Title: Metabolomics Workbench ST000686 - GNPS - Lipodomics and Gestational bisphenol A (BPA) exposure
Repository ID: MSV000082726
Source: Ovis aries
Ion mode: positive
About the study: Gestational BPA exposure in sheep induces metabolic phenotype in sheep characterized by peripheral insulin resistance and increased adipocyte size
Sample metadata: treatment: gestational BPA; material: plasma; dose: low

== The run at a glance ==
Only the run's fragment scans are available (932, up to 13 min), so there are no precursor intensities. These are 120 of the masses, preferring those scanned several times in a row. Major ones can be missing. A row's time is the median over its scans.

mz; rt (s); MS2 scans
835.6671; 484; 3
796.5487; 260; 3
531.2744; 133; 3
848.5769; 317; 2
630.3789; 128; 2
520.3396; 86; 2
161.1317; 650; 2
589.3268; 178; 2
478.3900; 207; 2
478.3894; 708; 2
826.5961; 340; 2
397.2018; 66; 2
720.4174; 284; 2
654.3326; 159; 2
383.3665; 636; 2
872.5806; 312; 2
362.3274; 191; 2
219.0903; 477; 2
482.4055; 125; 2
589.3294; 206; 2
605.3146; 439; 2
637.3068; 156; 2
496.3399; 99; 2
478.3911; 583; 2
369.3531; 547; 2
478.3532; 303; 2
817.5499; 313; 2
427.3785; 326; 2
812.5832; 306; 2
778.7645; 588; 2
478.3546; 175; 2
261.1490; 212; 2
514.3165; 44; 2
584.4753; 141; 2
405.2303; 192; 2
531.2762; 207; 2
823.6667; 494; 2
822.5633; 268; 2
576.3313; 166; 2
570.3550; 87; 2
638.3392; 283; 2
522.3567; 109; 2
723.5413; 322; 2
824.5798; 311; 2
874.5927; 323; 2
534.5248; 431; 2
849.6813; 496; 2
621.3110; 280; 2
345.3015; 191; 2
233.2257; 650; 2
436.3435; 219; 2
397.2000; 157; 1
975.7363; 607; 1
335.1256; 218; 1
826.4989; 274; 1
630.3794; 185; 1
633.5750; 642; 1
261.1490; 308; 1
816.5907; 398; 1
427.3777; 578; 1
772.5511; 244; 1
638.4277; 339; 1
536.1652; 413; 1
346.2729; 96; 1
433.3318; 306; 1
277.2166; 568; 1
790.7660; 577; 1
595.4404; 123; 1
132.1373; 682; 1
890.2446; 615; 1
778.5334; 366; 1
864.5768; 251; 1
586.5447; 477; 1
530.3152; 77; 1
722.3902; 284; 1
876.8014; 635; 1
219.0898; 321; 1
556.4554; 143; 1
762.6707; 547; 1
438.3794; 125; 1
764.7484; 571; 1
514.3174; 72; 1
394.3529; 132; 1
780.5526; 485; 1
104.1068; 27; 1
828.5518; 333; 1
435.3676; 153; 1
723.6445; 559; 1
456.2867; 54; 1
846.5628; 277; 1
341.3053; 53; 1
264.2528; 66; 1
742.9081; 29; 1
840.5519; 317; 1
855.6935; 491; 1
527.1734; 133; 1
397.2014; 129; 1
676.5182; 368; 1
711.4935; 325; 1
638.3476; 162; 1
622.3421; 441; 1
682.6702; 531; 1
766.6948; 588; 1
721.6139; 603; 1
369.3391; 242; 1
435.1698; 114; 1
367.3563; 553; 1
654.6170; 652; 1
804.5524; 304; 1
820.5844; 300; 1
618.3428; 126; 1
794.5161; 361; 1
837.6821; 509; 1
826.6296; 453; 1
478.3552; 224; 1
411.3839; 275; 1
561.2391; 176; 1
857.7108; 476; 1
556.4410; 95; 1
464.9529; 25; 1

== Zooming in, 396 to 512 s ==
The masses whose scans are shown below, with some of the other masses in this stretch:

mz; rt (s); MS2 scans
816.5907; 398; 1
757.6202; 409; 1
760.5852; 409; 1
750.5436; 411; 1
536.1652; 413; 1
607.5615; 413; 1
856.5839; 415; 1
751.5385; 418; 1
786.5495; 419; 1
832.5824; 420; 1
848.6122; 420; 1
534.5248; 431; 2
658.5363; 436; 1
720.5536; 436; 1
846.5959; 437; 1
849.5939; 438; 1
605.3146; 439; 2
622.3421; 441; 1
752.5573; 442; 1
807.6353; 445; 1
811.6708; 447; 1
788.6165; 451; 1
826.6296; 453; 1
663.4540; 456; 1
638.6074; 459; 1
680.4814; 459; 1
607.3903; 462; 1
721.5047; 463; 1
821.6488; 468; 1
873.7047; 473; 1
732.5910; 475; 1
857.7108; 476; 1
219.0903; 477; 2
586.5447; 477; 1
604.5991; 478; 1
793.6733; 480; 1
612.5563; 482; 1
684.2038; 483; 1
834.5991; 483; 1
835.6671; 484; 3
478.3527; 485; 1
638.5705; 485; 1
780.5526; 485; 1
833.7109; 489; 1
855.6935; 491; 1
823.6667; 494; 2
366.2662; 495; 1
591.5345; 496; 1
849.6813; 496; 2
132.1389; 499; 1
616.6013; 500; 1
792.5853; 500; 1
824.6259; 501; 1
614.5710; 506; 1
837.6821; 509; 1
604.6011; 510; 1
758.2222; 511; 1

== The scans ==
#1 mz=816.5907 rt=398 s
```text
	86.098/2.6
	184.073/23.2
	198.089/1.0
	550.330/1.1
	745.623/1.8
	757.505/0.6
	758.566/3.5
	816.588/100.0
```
[M+H]+ of PC O-40:8, C48H82NO7P (rule-based lipid annotation). Only the total of carbons and double bonds is known.
Fragment ions: m/z 816.588 C48H83NO7P+ precursor | m/z 758.566 C46H79O6P+• | m/z 550.330 C30H49NO6P+ | m/z 198.089 C6H17NO4P+ | m/z 184.073 C5H15NO4P+

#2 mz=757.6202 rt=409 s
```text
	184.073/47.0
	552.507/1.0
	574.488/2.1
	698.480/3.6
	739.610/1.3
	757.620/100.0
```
Fragments are those of a sphingomyelin. Mass fits SM 38:2;O2, C43H85N2O6P, as [M+H]+. Sum composition; the individual chains are not resolved.
Fragment ions: m/z 757.620 C43H86N2O6P+ precursor | m/z 184.073 C5H15NO4P+

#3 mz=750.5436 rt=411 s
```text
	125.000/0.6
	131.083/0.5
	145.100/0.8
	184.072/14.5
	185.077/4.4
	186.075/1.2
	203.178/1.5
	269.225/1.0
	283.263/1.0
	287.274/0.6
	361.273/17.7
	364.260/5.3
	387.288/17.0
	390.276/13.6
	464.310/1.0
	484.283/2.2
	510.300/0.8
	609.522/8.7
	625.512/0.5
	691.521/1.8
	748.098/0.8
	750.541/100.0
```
Composition C43H77NO7P+; not identified further. (p = 0.99).
Fragment ions: m/z 750.541 C43H77NO7P+ precursor | m/z 510.300 C27H45NO6P+ | m/z 484.283 C25H43NO6P+ | m/z 390.276 C20H41NO4P+ | m/z 387.288 C25H39O3+ | m/z 364.260 C18H39NO4P+ | m/z 361.273 C23H37O3+ | m/z 283.263 C18H35O2+ | m/z 269.225 C20H29+ | m/z 203.178 C15H23+ | m/z 184.072 C5H15NO4P+ | m/z 145.100 C11H13+

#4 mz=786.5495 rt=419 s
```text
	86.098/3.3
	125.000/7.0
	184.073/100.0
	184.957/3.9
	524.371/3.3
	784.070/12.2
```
A weak lead: PC O-38:9, C46H76NO7P, [M+H]+. (p = 0.61).
Fragment ions: m/z 184.073 C5H15NO4P+ | m/z 125.000 C2H6O4P+

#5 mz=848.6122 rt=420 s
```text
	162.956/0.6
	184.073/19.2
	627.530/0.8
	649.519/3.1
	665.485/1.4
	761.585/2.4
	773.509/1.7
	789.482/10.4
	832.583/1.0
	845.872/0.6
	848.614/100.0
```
Precursor ion composition C49H87NO8P+; no structure assigned.
Fragment ions: m/z 848.614 C49H87NO8P+ precursor | m/z 832.583 C48H83NO8P+ (CH4 lost) | m/z 761.585 C46H82O6P+ (C3H5NO2 lost) | m/z 184.073 C5H15NO4P+

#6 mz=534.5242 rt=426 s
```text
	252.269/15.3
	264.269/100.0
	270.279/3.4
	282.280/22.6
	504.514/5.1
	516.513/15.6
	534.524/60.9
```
Composition C35H68NO2+; not identified further. (p = 1.00).
Fragment ions: m/z 534.524 C35H68NO2+ precursor | m/z 516.513 C35H66NO+ (H2O lost) | m/z 504.514 C34H66NO+ (CH2O lost) | m/z 282.280 C18H36NO+ | m/z 264.269 C18H34N+ | m/z 252.269 C17H34N+

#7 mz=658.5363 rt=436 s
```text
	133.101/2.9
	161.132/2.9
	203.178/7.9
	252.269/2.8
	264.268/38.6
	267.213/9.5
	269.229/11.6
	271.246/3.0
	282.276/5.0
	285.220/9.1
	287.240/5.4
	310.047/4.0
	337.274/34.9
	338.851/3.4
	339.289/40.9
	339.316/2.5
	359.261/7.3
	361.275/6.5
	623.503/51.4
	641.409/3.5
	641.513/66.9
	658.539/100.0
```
Composition C41H72NO5+; not identified further. (p = 1.00). Class: Glycerolipids.
Fragment ions: m/z 658.539 C41H72NO5+ precursor | m/z 641.513 C41H69O5+ (NH3 lost) | m/z 623.503 C41H67O4+ (H2O + NH3 lost) | m/z 361.275 C23H37O3+ | m/z 339.289 C21H39O3+ | m/z 337.274 C21H37O3+ | m/z 285.220 C20H29O+ | m/z 264.268 C18H34N+ | m/z 252.269 C17H34N+ | m/z 203.178 C15H23+ | m/z 161.132 C12H17+ | m/z 133.101 C10H13+

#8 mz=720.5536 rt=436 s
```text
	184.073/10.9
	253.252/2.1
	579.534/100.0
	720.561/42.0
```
Composition C39H79NO8P+; not identified further. (p = 1.00).
Fragment ions: m/z 720.561 C39H79NO8P+ precursor | m/z 579.534 C37H71O4+ (C2H8NO4P lost) | m/z 184.073 C5H15NO4P+

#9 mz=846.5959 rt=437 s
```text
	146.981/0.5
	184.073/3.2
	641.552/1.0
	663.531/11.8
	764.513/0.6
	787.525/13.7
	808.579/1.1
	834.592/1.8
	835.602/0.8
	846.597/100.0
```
Ion formula probably C47H86NNaO8P+.
Fragment ions: m/z 846.597 C47H86NNaO8P+ precursor | m/z 808.579 C44H84NNaO8P+ (C3H2 lost) | m/z 787.525 C44H77NaO8P+ (C3H9N lost)

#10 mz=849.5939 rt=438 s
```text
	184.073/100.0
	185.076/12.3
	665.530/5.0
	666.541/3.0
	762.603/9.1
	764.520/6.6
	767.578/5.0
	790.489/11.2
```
Ion formula probably C44H86N2O11P+. (p = 0.65).
Ranked candidates for C44H82NO11P [M+NH4]+: p-isopgf2-pc, CCCCCCCCCCCCCCCC(=O)OCC(COP(=O)([O-])OCC[N+](C)(C)C)OC(=O)CCCC=CCC1C(O)CC(O)C1C=CC(O)CCCCC, p=0.22 | other, p=0.78
Fragment ions: m/z 764.520 C43H75NO8P+ | m/z 762.603 C42H85NO8P+ (C2HNO3 lost) | m/z 184.073 C5H15NO4P+

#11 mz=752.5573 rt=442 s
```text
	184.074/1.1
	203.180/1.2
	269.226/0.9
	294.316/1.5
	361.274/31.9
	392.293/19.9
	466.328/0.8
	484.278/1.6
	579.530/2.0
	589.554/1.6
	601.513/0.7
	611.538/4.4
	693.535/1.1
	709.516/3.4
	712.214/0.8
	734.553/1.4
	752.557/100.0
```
[M+H]+ of PE O-38:5, C43H78NO7P. (p = 0.97).
Fragment ions: m/z 752.557 C43H79NO7P+ precursor | m/z 734.553 C43H77NO6P+ (H2O lost) | m/z 709.516 C41H74O7P+ (C2H5N lost) | m/z 611.538 C41H71O3+ (C2H8NO4P lost) | m/z 589.554 C39H73O3+ (C4H6NO4P lost) | m/z 361.274 C23H37O3+ | m/z 294.316 C20H40N+

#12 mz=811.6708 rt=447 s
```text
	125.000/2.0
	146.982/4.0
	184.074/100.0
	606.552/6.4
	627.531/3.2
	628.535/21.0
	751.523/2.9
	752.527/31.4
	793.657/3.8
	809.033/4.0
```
[M+H]+ of SM 42:3;O2, C47H91N2O6P. (p = 0.96).
Fragment ions: m/z 184.074 C5H15NO4P+

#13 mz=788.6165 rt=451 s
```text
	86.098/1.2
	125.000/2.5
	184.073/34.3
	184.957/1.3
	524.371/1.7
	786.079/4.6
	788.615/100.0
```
Fragments are those of a phosphatidylcholine. Mass fits PC 36:1, C44H86NO8P, as [M+H]+. Sum composition; the individual chains are not resolved.
Fragment ions: m/z 788.615 C44H87NO8P+ precursor | m/z 524.371 C26H55NO7P+ | m/z 184.073 C5H15NO4P+ | m/z 125.000 C2H6O4P+

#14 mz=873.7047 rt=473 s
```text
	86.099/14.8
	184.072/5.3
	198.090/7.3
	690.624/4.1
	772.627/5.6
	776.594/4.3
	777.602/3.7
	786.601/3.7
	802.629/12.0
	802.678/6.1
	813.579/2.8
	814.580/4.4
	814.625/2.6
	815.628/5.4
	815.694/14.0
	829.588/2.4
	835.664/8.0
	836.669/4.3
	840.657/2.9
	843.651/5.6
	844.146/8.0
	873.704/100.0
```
Ion formula probably C49H98N2O8P+.

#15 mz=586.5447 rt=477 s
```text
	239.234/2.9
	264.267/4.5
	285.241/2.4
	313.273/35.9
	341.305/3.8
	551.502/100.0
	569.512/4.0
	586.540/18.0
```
C35H72NO5+; most likely C35H68O5 as [M+NH4]+. No structure assigned. (p = 0.99).
Fragment ions: m/z 586.540 C35H72NO5+ precursor | m/z 569.512 C35H69O5+ (NH3 lost) | m/z 551.502 C35H67O4+ (H2O + NH3 lost) | m/z 313.273 C19H37O3+ | m/z 264.267 C18H34N+

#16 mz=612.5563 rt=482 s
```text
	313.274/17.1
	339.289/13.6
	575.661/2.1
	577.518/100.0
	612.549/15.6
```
C37H74NO5+; most likely C37H70O5 as [M+NH4]+. No structure assigned. (p = 0.97).
Fragment ions: m/z 577.518 C37H69O4+ (H2O + NH3 lost) | m/z 339.289 C21H39O3+ | m/z 313.274 C19H37O3+

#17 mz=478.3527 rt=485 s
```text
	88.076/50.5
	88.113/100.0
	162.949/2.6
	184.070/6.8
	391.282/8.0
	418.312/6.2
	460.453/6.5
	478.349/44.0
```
Formula candidates: C28H48NO5+, score 0.73. If right, neutral C28H47NO5, [M+H]+. Assuming C28H48NO5+: assigned product ions: 391.282 C24H39O4+, 88.113 C5H14N+, 88.076 C4H10NO+. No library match.

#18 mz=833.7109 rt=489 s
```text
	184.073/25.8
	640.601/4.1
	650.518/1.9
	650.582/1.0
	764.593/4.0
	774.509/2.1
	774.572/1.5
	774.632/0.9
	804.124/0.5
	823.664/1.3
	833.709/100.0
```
Probably SM 42:0;O3, C47H97N2O7P, as [M+H]+. This ion alone may not settle the call. (p = 0.79).
Fragment ions: m/z 833.709 C47H98N2O7P+ precursor | m/z 184.073 C5H15NO4P+

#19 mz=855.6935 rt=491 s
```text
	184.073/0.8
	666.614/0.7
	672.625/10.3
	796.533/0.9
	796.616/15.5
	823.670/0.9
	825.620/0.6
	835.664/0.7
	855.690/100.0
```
Elutes with scan 18, and the two masses fit one molecule, C47H97N2O7P, as [M+H]+ there and [M+Na]+ here. Probably SM 42:0;O3, C47H97N2O7P, as [M+Na]+. (p = 0.86).
Fragment ions: m/z 855.690 C47H97N2NaO7P+ precursor | m/z 823.670 C46H93N2NaO6P+ (CH4O lost) | m/z 796.616 C44H88NNaO7P+ (C3H9N lost)

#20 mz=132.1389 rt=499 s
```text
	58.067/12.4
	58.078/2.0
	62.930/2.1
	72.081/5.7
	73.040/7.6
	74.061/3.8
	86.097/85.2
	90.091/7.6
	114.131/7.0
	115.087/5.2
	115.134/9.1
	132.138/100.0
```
C7H18NO+; most likely C7H17NO as [M+H]+. No structure assigned. (p = 0.92).
Fragment ions: m/z 132.138 C7H18NO+ precursor | m/z 90.091 C4H12NO+ (C3H6 lost) | m/z 86.097 C5H12N+ (C2H6O lost) | m/z 74.061 C3H8NO+ (C4H10 lost) | m/z 72.081 C4H10N+ (C3H8O lost)

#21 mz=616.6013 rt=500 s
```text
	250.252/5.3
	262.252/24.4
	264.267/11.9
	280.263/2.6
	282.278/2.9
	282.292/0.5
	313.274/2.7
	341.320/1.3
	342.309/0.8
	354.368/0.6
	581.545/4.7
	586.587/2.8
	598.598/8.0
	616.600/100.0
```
Lipid: Cer 41:2;O2 (C41H79NO3, [M+H-H2O]+). Only the total of carbons and double bonds is known.
Fragment ions: m/z 616.600 C41H78NO2+ precursor | m/z 282.278 C18H36NO+ | m/z 280.263 C18H34NO+ | m/z 264.267 C18H34N+ | m/z 262.252 C18H32N+ | m/z 250.252 C17H32N+

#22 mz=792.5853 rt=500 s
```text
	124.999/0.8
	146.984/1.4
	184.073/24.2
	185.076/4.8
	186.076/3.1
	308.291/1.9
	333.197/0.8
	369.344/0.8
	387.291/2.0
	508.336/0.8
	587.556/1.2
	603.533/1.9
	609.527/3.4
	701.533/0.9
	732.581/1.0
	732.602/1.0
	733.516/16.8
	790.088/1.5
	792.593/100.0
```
Mass differences fit C3H9N to 733.516. No formula scored well. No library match. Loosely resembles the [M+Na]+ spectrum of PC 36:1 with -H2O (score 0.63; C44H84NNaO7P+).

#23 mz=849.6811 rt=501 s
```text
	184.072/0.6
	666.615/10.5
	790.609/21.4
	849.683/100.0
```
[M+Na]+ of SM 43:2;O2, C48H95N2O6P. (p = 0.99).
Fragment ions: m/z 849.683 C48H95N2NaO6P+ precursor | m/z 790.609 C45H86NNaO6P+ (C3H9N lost)

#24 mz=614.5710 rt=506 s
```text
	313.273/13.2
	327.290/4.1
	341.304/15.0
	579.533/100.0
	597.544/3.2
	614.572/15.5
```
Level 3: C37H72O5 | [M+NH4]+ | DG 16:0_18:0 or isomer. The spectrum gives chain length, not branching or attachment site.
Fragment ions: m/z 614.572 C37H76NO5+ precursor | m/z 579.533 C37H71O4+ (H2O + NH3 lost) | m/z 341.304 C21H41O3+ | m/z 327.290 C20H39O3+ | m/z 313.273 C19H37O3+

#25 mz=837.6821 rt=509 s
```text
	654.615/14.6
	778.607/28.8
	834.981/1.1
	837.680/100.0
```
[M+Na]+ of SM 42:1;O2, C47H95N2O6P. (p = 0.94).
Fragment ions: m/z 837.680 C47H95N2NaO6P+ precursor | m/z 778.607 C44H86NNaO6P+ (C3H9N lost)

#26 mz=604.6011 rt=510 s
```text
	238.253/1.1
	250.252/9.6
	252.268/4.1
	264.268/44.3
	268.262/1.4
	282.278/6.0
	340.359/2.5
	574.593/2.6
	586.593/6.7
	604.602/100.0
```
Cer 18:1;O2/22:0, C40H79NO3, [M+H-H2O]+; ceramide by its class-specific fragments.
Fragment ions: m/z 604.602 C40H78NO2+ precursor | m/z 586.593 C40H76NO+ (H2O lost) | m/z 574.593 C39H76NO+ (CH2O lost) | m/z 340.359 C22H46NO+ | m/z 282.278 C18H36NO+ | m/z 264.268 C18H34N+ | m/z 252.268 C17H34N+ | m/z 250.252 C17H32N+

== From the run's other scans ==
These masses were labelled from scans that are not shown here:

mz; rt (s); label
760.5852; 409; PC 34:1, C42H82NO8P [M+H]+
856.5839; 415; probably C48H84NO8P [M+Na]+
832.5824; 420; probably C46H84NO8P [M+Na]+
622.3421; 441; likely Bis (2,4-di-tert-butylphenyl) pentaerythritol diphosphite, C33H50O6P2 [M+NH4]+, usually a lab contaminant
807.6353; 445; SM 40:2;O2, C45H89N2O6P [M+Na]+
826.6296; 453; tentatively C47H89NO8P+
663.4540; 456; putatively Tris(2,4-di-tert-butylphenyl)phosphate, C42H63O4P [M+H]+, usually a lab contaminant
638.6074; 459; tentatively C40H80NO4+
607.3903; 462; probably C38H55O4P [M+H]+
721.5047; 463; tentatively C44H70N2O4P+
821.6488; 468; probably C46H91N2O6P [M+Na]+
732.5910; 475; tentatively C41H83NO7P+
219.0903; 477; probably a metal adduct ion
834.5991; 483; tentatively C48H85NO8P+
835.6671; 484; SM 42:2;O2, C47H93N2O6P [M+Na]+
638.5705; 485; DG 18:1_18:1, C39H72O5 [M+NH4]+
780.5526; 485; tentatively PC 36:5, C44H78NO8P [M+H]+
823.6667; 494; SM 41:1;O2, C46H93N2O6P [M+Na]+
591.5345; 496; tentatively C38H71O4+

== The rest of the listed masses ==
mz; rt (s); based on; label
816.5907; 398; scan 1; PC O-40:8, C48H82NO7P [M+H]+
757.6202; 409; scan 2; SM 38:2;O2, C43H85N2O6P [M+H]+
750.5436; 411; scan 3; C43H77NO7P+
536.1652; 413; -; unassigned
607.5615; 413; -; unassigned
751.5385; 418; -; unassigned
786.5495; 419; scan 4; tentatively PC O-38:9, C46H76NO7P [M+H]+
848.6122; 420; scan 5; C49H87NO8P+
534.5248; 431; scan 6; C35H68NO2+
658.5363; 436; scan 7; C41H72NO5+
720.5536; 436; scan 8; C39H79NO8P+
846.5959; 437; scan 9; tentatively C47H86NNaO8P+
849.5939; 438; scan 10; tentatively C44H86N2O11P+
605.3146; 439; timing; probably [M+H]+ of the molecule that gives 622.3421 (C33H50O6P2), usually a lab contaminant
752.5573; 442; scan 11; PE O-38:5, C43H78NO7P [M+H]+
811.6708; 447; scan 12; SM 42:3;O2, C47H91N2O6P [M+H]+
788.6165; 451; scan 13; PC 36:1, C44H86NO8P [M+H]+
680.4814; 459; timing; probably [M+NH4]+ of the molecule that gives 663.4540 (putatively Tris(2,4-di-tert-butylphenyl)phosphate), usually a lab contaminant
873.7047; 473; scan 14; tentatively C49H98N2O8P+
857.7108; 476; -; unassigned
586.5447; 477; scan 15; probably C35H68O5 [M+NH4]+
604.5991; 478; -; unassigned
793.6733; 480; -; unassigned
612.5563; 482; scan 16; probably C37H70O5 [M+NH4]+
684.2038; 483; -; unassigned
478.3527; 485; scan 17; unassigned
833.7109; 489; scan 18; likely SM 42:0;O3, C47H97N2O7P [M+H]+
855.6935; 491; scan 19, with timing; probably [M+Na]+ of the molecule that gives 833.7109 (likely SM 42:0;O3)
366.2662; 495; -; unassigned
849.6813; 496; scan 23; SM 43:2;O2, C48H95N2O6P [M+Na]+
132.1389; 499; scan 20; probably C7H17NO [M+H]+
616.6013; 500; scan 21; Cer 41:2;O2, C41H79NO3 [M+H-H2O]+
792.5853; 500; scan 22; unassigned
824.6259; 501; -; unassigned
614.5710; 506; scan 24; tentatively DG 16:0_18:0 or an isomer, C37H72O5 [M+NH4]+
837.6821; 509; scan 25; SM 42:1;O2, C47H95N2O6P [M+Na]+
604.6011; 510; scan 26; Cer 18:1;O2/22:0, C40H79NO3 [M+H-H2O]+
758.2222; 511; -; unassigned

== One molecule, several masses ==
- At 441 s, 2 masses probably come from one molecule, likely Bis (2,4-di-tert-butylphenyl) pentaerythritol diphosphite (C33H50O6P2), usually a lab contaminant: 622.3421 [M+NH4]+ and 605.3146 [M+H]+.
- At 456 s, 2 masses probably come from one molecule, putatively Tris(2,4-di-tert-butylphenyl)phosphate (C42H63O4P), usually a lab contaminant: 663.4540 [M+H]+ and 680.4814 [M+NH4]+.
- At 489 s, 2 masses probably come from one molecule, likely SM 42:0;O3 (C47H97N2O7P): 833.7109 [M+H]+ and 855.6935 [M+Na]+.